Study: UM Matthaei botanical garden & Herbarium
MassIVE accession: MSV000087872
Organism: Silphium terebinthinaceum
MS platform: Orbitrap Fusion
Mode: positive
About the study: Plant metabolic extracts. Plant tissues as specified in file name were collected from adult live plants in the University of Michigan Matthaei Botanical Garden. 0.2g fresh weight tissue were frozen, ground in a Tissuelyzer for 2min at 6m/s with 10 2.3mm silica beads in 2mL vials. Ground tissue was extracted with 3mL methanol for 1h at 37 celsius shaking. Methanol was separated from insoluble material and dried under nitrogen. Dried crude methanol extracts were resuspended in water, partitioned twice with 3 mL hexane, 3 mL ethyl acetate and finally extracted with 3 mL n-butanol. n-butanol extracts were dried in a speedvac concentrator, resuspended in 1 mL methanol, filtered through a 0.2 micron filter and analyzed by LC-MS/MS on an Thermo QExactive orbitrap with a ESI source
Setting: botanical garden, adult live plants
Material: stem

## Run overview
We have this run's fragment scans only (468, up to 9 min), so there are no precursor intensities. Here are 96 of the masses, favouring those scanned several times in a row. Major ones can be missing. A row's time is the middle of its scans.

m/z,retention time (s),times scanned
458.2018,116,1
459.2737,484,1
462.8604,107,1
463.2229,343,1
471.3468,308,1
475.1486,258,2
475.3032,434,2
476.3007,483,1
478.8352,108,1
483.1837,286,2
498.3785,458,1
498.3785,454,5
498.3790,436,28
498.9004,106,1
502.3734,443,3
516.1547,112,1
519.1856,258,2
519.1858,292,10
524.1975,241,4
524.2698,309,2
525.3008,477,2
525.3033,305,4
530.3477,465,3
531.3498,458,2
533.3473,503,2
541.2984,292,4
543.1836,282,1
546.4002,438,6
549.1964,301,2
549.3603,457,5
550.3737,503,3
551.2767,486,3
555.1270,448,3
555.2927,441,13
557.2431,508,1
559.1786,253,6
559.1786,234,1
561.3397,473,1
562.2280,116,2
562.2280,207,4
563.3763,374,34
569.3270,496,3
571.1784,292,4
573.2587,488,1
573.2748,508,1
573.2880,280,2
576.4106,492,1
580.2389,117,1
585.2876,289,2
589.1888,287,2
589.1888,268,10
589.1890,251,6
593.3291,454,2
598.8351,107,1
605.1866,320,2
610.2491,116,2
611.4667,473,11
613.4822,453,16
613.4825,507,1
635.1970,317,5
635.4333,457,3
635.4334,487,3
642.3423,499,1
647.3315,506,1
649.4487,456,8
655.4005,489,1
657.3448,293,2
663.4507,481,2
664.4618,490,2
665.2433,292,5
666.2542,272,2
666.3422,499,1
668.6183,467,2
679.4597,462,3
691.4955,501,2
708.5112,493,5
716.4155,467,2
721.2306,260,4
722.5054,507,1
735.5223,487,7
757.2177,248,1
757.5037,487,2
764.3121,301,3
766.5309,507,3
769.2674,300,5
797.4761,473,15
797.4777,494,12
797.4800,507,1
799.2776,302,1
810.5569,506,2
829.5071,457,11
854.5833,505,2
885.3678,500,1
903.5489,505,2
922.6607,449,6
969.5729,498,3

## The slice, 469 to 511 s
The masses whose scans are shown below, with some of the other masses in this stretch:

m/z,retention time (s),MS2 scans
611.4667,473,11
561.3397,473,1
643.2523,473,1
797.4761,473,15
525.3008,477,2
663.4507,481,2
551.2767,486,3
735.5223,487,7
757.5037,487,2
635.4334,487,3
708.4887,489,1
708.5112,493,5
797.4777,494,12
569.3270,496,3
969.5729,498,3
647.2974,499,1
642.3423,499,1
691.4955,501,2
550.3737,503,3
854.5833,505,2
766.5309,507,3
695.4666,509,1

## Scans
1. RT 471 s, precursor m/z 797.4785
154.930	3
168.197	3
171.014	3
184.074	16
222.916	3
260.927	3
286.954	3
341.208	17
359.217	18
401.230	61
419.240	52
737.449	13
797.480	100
Best ion formula, uncertain: C41H72NaO13+. The selected precursor is its M+2 isotope peak.

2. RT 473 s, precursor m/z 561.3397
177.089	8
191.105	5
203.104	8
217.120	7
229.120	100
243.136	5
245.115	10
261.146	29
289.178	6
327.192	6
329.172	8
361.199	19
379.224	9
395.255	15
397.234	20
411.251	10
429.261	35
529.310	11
Best ion formula, uncertain: C30H50NaO8+. This ion alone may not settle the call.

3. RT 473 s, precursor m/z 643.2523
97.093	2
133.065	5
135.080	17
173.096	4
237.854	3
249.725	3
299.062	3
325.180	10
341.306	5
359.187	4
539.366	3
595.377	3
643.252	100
Formula candidates: C30H44O13P+, score 0.16. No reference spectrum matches.

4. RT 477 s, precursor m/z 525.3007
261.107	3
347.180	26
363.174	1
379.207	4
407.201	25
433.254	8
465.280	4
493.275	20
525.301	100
Losses from the precursor: CH4O to 493.275, C2H4O2 to 465.280. Formula candidates: C35H41O4+, score 0.63; C27H45N2O6S+, score 0.14. If C35H41O4+: fragment formulas: 493.275 C34H37O3+, 407.201 C29H27O2+, 347.180 C27H23+. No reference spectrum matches.

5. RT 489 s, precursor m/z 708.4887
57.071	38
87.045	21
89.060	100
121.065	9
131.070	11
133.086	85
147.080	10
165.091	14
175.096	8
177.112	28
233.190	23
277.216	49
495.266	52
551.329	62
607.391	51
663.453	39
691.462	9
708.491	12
Ion formula C36H70NO12+; adduct and structure open. Class: Benzene and substituted derivatives.

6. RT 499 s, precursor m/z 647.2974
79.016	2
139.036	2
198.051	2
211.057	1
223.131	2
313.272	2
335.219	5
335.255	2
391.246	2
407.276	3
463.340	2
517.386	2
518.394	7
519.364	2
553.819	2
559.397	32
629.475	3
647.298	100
Ion formula C39H44NaO7+; adduct and structure open. This ion alone may not settle the call.

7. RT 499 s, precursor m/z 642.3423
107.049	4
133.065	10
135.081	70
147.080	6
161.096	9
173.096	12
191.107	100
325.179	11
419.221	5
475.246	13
[M+NH4]+ of C39H44O7; best candidate, uncertain: CC(C)(c1ccc(OCC(O)COc2ccc(C(C)(C)c3ccc(OCC4CO4)cc3)cc2)cc1)c1ccc(OCC2CO2)cc1. Class: Benzene and substituted derivatives.
Candidates for C39H44O7 [M+NH4]+, with the chance of each:
CC(C)(c1ccc(OCC(O)COc2ccc(C(C)(C)c3ccc(OCC4CO4)cc3)cc2)cc1)c1ccc(OCC2CO2)cc1: 0.69
something else: 0.31

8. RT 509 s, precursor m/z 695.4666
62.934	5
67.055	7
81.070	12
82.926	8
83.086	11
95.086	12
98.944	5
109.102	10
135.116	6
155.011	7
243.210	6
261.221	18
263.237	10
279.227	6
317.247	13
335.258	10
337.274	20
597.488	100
Assigned product ions: 597.488 C39H65O4+, 337.274 C21H37O3+, 317.247 C21H33O2+, 261.221 C18H29O+, 95.086 C7H11+, 81.070 C6H9+. Ion C39H68O8P+, likely [M+H]+ of C39H67O8P; structure open. Class: Glycerophospholipids.

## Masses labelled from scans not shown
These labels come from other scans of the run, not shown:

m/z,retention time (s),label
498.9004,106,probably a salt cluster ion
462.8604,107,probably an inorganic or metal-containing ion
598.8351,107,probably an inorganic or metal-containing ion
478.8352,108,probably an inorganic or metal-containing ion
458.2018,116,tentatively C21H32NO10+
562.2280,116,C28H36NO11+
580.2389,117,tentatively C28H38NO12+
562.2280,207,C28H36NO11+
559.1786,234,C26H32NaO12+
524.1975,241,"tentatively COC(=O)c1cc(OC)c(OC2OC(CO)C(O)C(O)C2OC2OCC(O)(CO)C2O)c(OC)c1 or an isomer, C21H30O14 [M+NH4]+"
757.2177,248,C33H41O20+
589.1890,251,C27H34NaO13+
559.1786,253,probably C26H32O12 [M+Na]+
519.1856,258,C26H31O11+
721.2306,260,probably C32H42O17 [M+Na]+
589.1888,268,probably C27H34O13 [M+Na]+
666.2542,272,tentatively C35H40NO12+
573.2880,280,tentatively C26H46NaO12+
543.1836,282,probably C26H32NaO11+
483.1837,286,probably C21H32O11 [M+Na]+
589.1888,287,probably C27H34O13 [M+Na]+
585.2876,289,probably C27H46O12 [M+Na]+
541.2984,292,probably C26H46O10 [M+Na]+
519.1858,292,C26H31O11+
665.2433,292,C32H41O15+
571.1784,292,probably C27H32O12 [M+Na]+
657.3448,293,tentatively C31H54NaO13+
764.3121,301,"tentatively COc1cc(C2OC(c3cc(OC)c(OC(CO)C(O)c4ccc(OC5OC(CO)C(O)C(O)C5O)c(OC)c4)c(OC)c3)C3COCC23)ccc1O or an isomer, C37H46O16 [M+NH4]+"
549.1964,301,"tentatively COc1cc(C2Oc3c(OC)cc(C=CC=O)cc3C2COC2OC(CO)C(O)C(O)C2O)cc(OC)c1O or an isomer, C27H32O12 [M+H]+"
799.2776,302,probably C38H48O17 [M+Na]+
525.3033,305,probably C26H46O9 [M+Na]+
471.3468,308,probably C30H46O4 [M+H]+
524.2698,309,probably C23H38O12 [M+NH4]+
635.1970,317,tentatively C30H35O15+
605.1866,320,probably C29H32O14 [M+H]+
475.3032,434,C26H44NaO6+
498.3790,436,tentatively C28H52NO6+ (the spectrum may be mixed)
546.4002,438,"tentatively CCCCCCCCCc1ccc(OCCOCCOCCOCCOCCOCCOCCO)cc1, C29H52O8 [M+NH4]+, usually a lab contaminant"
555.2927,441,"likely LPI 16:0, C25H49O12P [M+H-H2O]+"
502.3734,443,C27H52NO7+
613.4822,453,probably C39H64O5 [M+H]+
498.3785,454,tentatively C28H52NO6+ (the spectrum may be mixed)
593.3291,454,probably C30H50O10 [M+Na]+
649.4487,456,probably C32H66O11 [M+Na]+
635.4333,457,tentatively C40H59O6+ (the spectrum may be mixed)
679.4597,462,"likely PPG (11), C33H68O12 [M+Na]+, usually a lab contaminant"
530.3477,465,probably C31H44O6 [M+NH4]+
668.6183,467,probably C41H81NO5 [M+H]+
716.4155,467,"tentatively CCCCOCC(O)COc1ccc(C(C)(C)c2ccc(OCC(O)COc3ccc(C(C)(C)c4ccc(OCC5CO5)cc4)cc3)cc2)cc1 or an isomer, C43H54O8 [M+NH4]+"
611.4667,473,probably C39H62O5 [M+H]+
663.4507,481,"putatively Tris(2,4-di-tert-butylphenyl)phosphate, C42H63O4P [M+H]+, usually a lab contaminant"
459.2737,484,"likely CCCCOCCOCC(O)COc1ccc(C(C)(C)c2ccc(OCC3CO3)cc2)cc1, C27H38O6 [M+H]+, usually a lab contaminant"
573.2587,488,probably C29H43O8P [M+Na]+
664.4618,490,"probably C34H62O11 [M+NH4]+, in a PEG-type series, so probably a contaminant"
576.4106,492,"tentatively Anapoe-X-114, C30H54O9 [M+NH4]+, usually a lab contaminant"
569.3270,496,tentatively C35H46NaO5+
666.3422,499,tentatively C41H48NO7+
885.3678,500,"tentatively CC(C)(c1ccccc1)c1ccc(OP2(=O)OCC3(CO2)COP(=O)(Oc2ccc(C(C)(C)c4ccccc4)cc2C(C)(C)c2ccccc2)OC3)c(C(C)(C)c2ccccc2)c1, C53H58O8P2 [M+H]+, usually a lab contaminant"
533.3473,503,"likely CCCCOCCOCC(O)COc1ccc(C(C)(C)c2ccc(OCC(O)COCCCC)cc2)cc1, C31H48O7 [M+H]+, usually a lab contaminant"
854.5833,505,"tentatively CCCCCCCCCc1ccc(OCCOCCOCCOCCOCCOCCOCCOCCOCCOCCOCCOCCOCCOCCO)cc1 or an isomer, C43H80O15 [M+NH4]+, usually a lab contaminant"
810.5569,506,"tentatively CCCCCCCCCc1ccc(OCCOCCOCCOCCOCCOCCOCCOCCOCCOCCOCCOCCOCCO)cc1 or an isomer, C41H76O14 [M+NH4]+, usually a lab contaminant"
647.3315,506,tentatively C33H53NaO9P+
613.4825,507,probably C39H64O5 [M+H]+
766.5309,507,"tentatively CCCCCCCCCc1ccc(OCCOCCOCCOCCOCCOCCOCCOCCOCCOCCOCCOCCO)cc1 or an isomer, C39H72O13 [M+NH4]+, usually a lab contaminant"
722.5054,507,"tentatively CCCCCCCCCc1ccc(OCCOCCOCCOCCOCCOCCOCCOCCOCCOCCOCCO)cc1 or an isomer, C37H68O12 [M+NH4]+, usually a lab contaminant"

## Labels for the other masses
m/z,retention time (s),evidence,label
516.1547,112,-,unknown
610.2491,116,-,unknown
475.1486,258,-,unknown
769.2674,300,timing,probably [M+Na]+ of the molecule that gives 764.3121 (C37H46O16)
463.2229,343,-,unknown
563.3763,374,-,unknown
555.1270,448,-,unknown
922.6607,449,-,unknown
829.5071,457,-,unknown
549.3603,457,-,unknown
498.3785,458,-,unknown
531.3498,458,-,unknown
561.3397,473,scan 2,tentatively C30H50NaO8+
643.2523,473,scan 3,unknown
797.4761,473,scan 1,perhaps an isotope peak of C41H72NaO13+
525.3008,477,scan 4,unknown
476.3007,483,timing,"probably [M+NH4]+ of the molecule that gives 459.2737 (C27H38O6), usually a lab contaminant"
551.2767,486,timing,probably [M+H]+ of the molecule that gives 573.2587 (C29H43O8P)
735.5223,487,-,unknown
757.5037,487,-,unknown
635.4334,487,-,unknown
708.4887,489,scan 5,"C36H70NO12+, in a PEG-type series, so probably a contaminant"
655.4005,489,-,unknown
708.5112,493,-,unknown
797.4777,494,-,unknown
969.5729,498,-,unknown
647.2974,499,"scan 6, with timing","probably [M+Na]+ of the molecule that gives 642.3423 (C39H44O7), usually a lab contaminant"
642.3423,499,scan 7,"tentatively CC(C)(c1ccc(OCC(O)COc2ccc(C(C)(C)c3ccc(OCC4CO4)cc3)cc2)cc1)c1ccc(OCC2CO2)cc1, C39H44O7 [M+NH4]+, usually a lab contaminant"
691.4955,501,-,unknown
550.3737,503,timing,"probably [M+NH4]+ of the molecule that gives 533.3473 (C31H48O7), usually a lab contaminant"
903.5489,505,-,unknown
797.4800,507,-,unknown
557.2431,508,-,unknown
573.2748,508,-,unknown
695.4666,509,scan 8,probably C39H67O8P [M+H]+

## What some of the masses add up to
- At 301 s, 2 masses probably come from one molecule, tentatively COc1cc(C2OC(c3cc(OC)c(OC(CO)C(O)c4ccc(OC5OC(CO)C(O)C(O)C5O)c(OC)c4)c(OC)c3)C3COCC23)ccc1O or an isomer (C37H46O16): 764.3121 [M+NH4]+ and 769.2674 [M+Na]+.
- At 484 s, 2 masses probably come from one molecule, likely CCCCOCCOCC(O)COc1ccc(C(C)(C)c2ccc(OCC3CO3)cc2)cc1 (C27H38O6), usually a lab contaminant: 459.2737 [M+H]+ and 476.3007 [M+NH4]+.
- At 488 s, 2 masses probably come from one molecule, C29H43O8P: 573.2587 [M+Na]+ and 551.2767 [M+H]+.
- At 499 s, 2 masses probably come from one molecule, tentatively CC(C)(c1ccc(OCC(O)COc2ccc(C(C)(C)c3ccc(OCC4CO4)cc3)cc2)cc1)c1ccc(OCC2CO2)cc1 (C39H44O7), usually a lab contaminant: 642.3423 [M+NH4]+ and 647.2974 [M+Na]+.
- At 503 s, 2 masses probably come from one molecule, likely CCCCOCCOCC(O)COc1ccc(C(C)(C)c2ccc(OCC(O)COCCCC)cc2)cc1 (C31H48O7), usually a lab contaminant: 533.3473 [M+H]+ and 550.3737 [M+NH4]+.